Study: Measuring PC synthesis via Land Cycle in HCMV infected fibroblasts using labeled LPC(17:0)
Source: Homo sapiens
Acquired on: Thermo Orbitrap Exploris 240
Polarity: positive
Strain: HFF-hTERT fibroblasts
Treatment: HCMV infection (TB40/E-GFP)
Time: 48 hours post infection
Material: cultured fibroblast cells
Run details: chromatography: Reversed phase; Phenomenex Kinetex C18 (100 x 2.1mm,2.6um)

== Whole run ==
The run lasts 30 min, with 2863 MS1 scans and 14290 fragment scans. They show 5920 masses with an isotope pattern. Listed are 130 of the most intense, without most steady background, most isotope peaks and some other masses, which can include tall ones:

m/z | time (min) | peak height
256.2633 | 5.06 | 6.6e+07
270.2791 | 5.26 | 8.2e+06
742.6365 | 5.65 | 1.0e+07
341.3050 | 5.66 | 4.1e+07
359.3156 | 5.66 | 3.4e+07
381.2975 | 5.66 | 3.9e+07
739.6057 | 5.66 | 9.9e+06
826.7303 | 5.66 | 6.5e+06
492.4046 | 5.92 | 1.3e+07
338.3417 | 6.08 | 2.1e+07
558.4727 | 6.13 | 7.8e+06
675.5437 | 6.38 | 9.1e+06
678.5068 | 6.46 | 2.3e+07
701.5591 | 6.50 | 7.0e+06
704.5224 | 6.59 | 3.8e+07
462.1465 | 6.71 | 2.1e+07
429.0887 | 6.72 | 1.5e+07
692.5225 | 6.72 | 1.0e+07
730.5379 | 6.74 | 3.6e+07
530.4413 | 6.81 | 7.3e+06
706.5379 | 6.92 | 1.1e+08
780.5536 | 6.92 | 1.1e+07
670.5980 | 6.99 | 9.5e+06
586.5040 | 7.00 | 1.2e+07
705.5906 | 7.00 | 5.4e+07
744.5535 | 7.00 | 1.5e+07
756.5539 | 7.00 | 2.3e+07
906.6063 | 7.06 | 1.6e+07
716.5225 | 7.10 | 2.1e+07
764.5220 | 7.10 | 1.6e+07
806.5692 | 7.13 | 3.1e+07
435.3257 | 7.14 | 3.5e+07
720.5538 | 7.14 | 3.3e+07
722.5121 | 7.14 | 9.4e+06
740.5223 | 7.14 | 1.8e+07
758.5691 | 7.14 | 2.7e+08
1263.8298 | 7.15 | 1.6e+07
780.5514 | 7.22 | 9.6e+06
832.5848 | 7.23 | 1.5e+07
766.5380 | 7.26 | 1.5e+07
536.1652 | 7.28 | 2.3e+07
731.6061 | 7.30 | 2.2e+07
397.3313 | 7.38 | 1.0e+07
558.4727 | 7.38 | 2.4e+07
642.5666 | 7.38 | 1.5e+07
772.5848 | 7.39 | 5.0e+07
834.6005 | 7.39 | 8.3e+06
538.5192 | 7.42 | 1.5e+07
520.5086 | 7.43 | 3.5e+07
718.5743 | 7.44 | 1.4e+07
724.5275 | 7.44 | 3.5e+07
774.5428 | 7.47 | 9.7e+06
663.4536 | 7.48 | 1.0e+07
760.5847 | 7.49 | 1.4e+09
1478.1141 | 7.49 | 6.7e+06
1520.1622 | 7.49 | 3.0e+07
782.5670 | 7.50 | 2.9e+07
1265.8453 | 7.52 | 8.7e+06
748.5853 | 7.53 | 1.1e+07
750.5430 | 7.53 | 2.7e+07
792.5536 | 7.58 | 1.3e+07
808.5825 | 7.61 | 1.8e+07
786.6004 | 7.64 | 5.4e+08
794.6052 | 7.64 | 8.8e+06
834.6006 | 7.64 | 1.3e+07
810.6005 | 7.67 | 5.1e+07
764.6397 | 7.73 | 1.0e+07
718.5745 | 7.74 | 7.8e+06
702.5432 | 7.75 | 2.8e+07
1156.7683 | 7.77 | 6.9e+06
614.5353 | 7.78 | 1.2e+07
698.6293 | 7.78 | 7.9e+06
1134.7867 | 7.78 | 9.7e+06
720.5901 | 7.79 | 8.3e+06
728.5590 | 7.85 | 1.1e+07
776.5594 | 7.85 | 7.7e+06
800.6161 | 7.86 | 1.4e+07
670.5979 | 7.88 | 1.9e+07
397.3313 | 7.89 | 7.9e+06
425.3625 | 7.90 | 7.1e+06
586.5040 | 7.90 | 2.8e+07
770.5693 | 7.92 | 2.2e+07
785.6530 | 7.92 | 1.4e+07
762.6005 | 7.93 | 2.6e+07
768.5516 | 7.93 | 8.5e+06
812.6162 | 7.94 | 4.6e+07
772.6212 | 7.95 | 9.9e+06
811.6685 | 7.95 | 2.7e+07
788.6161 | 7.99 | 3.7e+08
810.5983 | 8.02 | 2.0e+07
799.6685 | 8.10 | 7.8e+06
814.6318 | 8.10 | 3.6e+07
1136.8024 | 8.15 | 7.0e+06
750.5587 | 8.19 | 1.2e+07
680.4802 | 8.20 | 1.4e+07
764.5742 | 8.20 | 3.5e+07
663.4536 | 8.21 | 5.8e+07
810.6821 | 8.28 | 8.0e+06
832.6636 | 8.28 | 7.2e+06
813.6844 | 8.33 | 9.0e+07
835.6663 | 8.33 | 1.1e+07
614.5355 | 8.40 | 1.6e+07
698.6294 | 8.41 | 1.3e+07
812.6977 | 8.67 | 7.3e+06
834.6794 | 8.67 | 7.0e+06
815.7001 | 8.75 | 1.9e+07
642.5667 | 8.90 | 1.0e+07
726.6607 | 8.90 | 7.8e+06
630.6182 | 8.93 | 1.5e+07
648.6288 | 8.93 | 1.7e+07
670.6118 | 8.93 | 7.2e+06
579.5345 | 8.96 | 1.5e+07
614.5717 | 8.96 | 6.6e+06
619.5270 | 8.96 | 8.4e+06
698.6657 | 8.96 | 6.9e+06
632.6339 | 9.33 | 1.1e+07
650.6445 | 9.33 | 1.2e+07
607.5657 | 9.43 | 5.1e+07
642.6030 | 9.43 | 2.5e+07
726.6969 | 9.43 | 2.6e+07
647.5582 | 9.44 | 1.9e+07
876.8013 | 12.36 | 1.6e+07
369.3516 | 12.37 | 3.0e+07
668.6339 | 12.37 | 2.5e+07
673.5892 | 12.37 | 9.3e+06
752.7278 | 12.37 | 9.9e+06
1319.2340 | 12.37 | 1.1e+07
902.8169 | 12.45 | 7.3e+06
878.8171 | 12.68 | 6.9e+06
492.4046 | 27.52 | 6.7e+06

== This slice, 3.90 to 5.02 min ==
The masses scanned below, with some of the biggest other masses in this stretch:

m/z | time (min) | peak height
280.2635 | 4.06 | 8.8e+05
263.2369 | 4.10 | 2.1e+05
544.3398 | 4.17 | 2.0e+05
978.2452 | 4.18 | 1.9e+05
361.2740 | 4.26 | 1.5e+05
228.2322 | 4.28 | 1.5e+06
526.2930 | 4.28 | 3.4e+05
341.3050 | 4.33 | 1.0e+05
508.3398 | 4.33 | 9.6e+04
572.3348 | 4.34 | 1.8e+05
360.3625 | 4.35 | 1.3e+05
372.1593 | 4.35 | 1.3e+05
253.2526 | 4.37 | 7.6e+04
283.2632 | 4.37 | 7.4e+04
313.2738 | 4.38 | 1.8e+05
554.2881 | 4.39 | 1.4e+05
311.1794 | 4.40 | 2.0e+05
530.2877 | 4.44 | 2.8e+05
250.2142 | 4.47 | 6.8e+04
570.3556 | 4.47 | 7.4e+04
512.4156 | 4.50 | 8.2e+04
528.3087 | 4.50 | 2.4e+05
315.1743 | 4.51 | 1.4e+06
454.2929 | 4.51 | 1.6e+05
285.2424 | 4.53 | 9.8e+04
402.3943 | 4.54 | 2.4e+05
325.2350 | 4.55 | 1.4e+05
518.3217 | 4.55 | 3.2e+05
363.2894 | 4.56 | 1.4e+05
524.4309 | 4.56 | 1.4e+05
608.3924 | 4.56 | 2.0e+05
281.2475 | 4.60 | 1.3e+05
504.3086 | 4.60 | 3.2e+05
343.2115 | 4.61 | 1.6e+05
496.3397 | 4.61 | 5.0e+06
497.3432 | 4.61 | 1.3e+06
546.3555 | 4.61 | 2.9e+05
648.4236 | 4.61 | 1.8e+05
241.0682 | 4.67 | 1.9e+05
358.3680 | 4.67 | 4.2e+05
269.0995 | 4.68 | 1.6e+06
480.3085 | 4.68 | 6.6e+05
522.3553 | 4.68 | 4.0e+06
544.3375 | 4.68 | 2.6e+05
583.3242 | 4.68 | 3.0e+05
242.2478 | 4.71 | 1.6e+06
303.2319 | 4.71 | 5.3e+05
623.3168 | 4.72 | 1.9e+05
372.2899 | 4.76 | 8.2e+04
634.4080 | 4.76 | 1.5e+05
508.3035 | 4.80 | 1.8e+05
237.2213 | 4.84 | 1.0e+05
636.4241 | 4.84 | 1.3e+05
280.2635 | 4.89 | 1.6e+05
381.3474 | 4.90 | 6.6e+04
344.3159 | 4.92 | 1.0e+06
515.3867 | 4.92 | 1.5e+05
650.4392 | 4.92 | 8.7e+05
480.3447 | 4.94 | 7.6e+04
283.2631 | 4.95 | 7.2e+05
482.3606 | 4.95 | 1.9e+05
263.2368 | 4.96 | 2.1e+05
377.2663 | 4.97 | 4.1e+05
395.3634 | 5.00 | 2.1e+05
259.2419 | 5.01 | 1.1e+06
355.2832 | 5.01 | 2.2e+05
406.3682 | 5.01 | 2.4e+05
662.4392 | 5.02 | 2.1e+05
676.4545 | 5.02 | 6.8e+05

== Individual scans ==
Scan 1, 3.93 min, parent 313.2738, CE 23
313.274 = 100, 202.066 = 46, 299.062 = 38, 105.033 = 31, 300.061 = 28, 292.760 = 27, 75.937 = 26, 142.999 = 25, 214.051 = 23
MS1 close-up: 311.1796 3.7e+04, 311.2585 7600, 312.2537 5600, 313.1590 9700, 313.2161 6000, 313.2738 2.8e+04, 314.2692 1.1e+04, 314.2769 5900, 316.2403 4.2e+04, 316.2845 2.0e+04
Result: Best ion formula, uncertain: C19H37O3+. Possibly formed in the source.

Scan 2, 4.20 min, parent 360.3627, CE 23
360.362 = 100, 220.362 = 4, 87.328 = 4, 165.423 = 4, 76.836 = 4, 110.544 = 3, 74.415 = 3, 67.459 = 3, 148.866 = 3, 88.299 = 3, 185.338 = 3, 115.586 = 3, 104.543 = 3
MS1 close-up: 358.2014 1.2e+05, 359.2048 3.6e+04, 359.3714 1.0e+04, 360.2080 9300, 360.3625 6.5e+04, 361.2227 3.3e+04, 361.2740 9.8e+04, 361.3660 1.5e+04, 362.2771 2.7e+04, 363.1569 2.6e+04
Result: Best ion formula, uncertain: C25H46N+. This scan alone may not settle the call.

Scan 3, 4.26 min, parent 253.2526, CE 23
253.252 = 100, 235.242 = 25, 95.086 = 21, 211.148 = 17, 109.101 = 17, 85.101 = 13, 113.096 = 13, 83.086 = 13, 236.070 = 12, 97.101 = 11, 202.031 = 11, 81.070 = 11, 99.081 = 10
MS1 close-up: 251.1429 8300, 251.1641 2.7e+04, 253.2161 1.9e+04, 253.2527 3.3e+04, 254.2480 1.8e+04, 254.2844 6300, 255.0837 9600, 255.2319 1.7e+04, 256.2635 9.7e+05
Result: The ion is C17H33O+.
Candidates for C17H34O2 [M+H-H2O]+, with the chance of each:
- CCCCCCCCCCCC(O)CC(=O)CCC (in silico), p=5%
- FA 17:0, CCCCCCCCCCCCCCCCC(=O)O, p=4%
- 2-hydroxyheptadecan-4-one, CCCCCCCCCCCCCC(=O)CC(C)O, p=3%
- something else, p=88%

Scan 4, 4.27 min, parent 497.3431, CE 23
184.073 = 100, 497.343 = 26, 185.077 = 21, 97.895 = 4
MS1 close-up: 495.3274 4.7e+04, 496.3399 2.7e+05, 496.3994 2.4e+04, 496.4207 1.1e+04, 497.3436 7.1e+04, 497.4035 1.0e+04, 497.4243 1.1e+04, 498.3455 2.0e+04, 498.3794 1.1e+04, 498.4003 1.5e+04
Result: Best ion formula, uncertain: C24H51NO7P+. The selected precursor is its M+1 isotope peak.

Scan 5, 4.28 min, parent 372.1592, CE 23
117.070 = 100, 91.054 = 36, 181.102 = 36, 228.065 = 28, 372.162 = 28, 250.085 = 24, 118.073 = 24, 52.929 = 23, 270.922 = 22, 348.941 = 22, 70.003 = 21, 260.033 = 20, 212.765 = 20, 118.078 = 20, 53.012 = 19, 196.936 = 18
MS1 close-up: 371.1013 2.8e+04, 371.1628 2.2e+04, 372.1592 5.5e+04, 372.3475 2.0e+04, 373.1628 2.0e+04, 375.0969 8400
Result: Best ion formula, uncertain: C24H22NO3+. This scan alone may not settle the call.

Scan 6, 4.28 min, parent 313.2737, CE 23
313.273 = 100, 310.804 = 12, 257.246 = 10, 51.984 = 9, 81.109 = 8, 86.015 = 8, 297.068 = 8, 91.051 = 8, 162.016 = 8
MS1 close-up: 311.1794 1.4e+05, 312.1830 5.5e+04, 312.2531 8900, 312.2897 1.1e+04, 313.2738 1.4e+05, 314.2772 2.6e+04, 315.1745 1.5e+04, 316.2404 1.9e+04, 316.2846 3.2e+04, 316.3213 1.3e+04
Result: Best ion formula, uncertain: C19H37O3+. This scan alone may not settle the call.

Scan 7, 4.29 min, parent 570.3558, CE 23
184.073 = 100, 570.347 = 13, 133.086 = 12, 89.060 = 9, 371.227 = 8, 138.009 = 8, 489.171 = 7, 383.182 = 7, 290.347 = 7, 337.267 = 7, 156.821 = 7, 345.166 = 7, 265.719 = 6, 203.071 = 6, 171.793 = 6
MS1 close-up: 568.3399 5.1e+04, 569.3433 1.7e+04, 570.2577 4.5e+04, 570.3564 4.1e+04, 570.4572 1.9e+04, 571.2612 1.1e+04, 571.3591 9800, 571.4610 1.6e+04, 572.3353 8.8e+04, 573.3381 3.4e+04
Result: Ion C30H53NO7P+, likely [M+H]+ of C30H52NO7P; structure open. Class: Glycerophospholipids. This scan alone may not settle the call. The spectrum may be mixed.

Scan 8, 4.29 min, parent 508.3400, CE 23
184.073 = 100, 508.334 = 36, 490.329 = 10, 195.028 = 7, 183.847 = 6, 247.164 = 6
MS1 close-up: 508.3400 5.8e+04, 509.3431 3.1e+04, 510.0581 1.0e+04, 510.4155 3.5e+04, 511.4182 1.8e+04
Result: Assigned product ions: 490.329 C25H49NO6P+, 184.073 C5H15NO4P+. Likely the lipid LPC 17:1 (C25H50NO7P, [M+H]+).

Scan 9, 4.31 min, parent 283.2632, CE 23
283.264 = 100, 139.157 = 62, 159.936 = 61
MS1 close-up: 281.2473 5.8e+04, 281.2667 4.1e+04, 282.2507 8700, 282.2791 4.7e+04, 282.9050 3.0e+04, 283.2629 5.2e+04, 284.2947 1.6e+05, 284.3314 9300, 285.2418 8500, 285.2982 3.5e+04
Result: Best ion formula, uncertain: C18H35O2+. Another ion of the same compound would help confirm this.

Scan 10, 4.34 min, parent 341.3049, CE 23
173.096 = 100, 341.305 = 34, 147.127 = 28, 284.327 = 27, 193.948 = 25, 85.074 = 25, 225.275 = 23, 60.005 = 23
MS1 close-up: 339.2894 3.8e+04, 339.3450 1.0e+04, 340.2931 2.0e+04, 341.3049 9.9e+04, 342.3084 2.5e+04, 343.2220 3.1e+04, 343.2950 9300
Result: Best ion formula, uncertain: C21H41O3+. This scan alone may not settle the call.

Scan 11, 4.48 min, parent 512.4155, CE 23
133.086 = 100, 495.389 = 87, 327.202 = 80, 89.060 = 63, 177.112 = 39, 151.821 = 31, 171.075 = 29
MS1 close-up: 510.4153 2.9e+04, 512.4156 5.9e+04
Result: Ion C26H58NO8+, likely [M+NH4]+ of C26H54O8; structure open. Class: Organooxygen compounds.
Candidates for C26H54O8 [M+NH4]+, with the chance of each:
- Dodecylheptaglycol, CCCCCCCCCCCCOCCOCCOCCOCCOCCOCCOCCO, p=18%
- CCCCCCCCCCC(C)OCCOCCOCCOCCOCCOCCOCCO (in silico), p=7%
- CCCCCCCC(CCCC)OCCOCCOCCOCCOCCOCCOCCO, p=6%
- something else, p=69%

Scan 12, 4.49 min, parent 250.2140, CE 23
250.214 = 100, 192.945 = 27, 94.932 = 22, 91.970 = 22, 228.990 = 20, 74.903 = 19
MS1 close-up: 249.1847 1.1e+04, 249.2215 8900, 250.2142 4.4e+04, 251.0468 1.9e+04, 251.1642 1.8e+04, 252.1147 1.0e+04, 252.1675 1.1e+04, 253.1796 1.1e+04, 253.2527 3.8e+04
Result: Best ion formula, uncertain: C14H29NNaO+. Another ion of the same compound would help confirm this. Some main peaks are unassigned, so the spectrum may be mixed.

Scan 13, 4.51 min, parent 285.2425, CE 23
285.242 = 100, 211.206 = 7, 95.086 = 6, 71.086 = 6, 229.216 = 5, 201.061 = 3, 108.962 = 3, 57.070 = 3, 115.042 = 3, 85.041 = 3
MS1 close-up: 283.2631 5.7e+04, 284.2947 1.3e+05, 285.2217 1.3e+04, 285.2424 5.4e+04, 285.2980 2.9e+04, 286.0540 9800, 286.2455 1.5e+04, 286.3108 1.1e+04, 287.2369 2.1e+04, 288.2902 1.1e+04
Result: Peaks explained: 211.206 C14H27O+, 95.086 C7H11+. The ion is C17H33O3+.

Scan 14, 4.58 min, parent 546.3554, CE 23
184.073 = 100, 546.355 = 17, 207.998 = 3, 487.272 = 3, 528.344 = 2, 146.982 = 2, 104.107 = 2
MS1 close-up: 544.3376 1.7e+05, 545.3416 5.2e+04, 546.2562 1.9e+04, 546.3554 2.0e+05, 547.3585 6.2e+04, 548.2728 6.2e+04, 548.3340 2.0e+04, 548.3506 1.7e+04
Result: The ion is C28H53NO7P+.

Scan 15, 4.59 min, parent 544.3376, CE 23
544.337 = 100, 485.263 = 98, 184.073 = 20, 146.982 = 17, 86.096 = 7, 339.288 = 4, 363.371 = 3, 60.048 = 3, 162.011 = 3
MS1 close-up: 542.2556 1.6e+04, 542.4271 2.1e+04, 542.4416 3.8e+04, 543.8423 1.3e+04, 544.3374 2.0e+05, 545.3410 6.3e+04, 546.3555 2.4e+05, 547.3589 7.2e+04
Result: Fragments: 485.263 C23H43NaO7P+, 146.982 C2H5NaO4P+. Ion C26H52NNaO7P+, likely [M+Na]+ of C26H52NO7P; structure open. Class: Glycerophospholipids.

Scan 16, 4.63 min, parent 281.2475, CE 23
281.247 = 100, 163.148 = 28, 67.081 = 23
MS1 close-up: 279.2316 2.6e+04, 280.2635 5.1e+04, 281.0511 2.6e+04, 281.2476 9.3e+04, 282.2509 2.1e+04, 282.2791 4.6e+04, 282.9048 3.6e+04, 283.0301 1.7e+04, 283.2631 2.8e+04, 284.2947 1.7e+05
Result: The ion is C18H33O2+. Another ion of the same compound would help confirm this.

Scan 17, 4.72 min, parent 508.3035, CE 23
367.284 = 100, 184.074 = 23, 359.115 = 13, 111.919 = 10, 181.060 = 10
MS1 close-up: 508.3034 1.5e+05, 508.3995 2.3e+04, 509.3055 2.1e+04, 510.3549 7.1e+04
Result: Fragments: 367.284 C22H39O4+, 184.074 C5H15NO4P+. The ion is C24H47NO8P+. Class: Glycerophospholipids.

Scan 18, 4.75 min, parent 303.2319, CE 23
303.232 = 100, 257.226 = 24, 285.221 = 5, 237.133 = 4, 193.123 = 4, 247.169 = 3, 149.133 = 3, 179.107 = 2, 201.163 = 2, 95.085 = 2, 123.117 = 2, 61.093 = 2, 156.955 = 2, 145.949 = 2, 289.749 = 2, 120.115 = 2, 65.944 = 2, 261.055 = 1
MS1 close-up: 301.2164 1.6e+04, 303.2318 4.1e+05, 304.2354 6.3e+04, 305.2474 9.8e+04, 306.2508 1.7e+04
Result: Assigned product ions: 285.221 C20H29O+, 257.226 C19H29+, 247.169 C16H23O2+, 193.123 C12H17O2+, 179.107 C11H15O2+, 149.133 C11H17+. The ion is C20H31O2+.

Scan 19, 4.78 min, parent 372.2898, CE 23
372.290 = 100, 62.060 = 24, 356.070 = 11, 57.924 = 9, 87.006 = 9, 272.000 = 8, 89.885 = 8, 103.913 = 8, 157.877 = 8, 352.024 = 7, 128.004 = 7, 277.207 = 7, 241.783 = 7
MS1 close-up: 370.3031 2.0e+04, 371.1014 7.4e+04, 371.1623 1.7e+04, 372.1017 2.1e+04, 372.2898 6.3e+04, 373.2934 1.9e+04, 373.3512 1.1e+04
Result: Lipid: NAE 22:6 (C24H37NO2, [M+H]+).

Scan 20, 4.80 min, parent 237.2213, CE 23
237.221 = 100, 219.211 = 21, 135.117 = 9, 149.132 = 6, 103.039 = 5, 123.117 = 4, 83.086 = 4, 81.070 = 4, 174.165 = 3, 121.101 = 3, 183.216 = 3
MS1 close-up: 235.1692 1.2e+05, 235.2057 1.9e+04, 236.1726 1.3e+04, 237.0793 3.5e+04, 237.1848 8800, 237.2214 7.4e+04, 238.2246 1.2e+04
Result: The ion is C16H29O+.

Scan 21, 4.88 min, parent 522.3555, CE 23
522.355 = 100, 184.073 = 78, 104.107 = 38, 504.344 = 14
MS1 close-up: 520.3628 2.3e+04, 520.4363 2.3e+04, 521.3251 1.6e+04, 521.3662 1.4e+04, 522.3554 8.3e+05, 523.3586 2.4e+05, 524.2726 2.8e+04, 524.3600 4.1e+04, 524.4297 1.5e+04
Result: This mass peaks at the same time as that of scan 15, and together they fit one molecule, C26H52NO7P, as [M+Na]+ there and [M+H]+ here. Fragments are those of a lysophosphatidylcholine. Mass fits LPC 18:1, C26H52NO7P, as [M+H]+. Double-bond position and branching are not determined.

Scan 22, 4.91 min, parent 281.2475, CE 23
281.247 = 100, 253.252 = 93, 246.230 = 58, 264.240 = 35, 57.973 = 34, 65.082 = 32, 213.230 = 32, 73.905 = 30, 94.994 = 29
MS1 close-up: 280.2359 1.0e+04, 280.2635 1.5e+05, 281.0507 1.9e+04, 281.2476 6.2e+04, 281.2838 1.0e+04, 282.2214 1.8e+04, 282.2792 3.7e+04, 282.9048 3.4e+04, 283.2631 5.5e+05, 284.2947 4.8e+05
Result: Losses from the precursor: CO to 253.252. Ion C18H33O2+, likely [M+H]+ of C18H32O2; structure open.

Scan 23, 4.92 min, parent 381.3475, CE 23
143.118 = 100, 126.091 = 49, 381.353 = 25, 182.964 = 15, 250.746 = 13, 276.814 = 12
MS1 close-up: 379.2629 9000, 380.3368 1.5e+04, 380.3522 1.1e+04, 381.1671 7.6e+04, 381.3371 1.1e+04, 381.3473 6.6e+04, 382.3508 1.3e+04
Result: Fragment formulas: 143.118 C7H15N2O+, 126.091 C7H12NO+. The ion is C23H45N2O2+.

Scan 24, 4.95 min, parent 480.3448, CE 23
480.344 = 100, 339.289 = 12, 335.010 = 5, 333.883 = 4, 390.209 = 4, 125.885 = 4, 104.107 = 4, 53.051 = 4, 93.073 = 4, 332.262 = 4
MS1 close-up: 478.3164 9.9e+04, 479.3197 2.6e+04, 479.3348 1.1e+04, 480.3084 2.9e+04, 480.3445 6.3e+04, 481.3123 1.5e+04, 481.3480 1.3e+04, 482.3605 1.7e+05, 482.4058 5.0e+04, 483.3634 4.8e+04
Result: Best ion formula, uncertain: C24H51NO6P+. This spectrum alone may not be enough to confirm it.

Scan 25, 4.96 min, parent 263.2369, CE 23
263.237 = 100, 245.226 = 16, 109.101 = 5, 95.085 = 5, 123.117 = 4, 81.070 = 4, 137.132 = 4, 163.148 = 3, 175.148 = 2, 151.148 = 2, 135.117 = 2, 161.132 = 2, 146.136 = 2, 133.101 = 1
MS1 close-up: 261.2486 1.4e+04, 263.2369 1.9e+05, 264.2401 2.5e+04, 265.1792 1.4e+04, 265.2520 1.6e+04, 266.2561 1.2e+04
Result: The ion is C18H31O+. Class: Fatty Acyls.

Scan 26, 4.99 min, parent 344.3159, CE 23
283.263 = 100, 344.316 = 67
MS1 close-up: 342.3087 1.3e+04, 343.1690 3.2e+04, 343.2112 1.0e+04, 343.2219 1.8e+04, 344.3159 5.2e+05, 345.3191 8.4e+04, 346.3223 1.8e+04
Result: The ion is C20H42NO3+.

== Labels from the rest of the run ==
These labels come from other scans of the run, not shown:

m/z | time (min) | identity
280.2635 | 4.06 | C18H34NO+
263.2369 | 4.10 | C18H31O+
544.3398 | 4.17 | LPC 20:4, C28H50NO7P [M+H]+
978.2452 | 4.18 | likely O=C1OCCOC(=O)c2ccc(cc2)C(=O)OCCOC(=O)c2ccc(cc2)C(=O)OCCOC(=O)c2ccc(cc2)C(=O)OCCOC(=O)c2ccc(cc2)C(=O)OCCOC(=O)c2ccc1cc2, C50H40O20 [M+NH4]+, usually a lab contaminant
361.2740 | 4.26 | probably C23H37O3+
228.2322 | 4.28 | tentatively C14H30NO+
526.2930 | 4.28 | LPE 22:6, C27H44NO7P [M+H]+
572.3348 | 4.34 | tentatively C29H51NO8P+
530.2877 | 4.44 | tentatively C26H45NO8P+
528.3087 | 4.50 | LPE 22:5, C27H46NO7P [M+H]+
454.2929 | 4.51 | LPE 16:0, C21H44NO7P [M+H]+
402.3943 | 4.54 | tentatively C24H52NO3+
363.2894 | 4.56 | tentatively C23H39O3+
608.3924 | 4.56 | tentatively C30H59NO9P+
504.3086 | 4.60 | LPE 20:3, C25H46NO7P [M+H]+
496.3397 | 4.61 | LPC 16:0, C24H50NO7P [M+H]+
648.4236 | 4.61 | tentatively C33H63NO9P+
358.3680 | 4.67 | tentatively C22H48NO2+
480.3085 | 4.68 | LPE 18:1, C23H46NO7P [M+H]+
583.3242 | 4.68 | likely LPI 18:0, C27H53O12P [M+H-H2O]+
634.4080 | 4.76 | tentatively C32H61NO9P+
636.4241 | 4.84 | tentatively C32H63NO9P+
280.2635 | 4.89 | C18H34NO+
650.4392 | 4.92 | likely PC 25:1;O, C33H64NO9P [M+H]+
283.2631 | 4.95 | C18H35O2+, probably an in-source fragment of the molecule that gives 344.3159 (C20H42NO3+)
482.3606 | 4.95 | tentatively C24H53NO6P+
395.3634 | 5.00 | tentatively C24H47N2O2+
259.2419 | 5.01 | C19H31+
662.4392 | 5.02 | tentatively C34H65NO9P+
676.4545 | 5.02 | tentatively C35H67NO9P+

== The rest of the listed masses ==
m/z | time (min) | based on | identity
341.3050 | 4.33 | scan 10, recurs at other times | tentatively C21H41O3+ (perhaps background, or a peak's tail)
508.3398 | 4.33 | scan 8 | likely LPC 17:1, C25H50NO7P [M+H]+
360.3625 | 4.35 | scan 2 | tentatively C25H46N+
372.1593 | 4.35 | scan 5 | tentatively C24H22NO3+
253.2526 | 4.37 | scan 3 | C17H33O+
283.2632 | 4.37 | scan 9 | tentatively C18H35O2+
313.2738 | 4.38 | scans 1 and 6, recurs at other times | tentatively C19H37O3+ (perhaps background, or a peak's tail)
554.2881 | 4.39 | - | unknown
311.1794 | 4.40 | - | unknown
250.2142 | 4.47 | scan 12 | tentatively C14H29NNaO+ (the spectrum may be mixed)
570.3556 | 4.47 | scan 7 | probably C30H52NO7P [M+H]+ (the spectrum may be mixed)
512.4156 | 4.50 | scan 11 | probably C26H54O8 [M+NH4]+
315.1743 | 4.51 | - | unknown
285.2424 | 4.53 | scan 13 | C17H33O3+
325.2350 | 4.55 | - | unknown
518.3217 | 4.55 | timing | probably [M+Na]+ of the molecule that gives 496.3397 (LPC 16:0)
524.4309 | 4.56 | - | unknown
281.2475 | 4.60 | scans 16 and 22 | probably C18H32O2 [M+H]+
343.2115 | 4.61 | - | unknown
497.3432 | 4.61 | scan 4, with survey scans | probably an isotope peak of 496.3397
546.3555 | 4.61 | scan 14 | C28H53NO7P+
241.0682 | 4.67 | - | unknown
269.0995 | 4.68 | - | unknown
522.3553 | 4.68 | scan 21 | LPC 18:1, C26H52NO7P [M+H]+
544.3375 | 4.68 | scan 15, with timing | probably [M+Na]+ of the molecule that gives 522.3553 (LPC 18:1)
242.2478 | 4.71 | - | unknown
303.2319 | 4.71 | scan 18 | C20H31O2+
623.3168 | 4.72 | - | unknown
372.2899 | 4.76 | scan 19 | NAE 22:6, C24H37NO2 [M+H]+
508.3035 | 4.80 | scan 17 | C24H47NO8P+
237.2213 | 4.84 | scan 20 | C16H29O+
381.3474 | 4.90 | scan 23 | C23H45N2O2+
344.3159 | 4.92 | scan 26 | C20H42NO3+
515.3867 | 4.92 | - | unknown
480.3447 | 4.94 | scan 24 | tentatively C24H51NO6P+
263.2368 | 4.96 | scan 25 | C18H31O+
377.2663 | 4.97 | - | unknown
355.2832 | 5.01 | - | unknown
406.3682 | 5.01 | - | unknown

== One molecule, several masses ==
- At 4.61 min, 2 masses probably come from one molecule, LPC 16:0 (C24H50NO7P): 496.3397 [M+H]+ and 518.3217 [M+Na]+.
- At 4.68 min, 2 masses probably come from one molecule, LPC 18:1 (C26H52NO7P): 522.3553 [M+H]+ and 544.3375 [M+Na]+.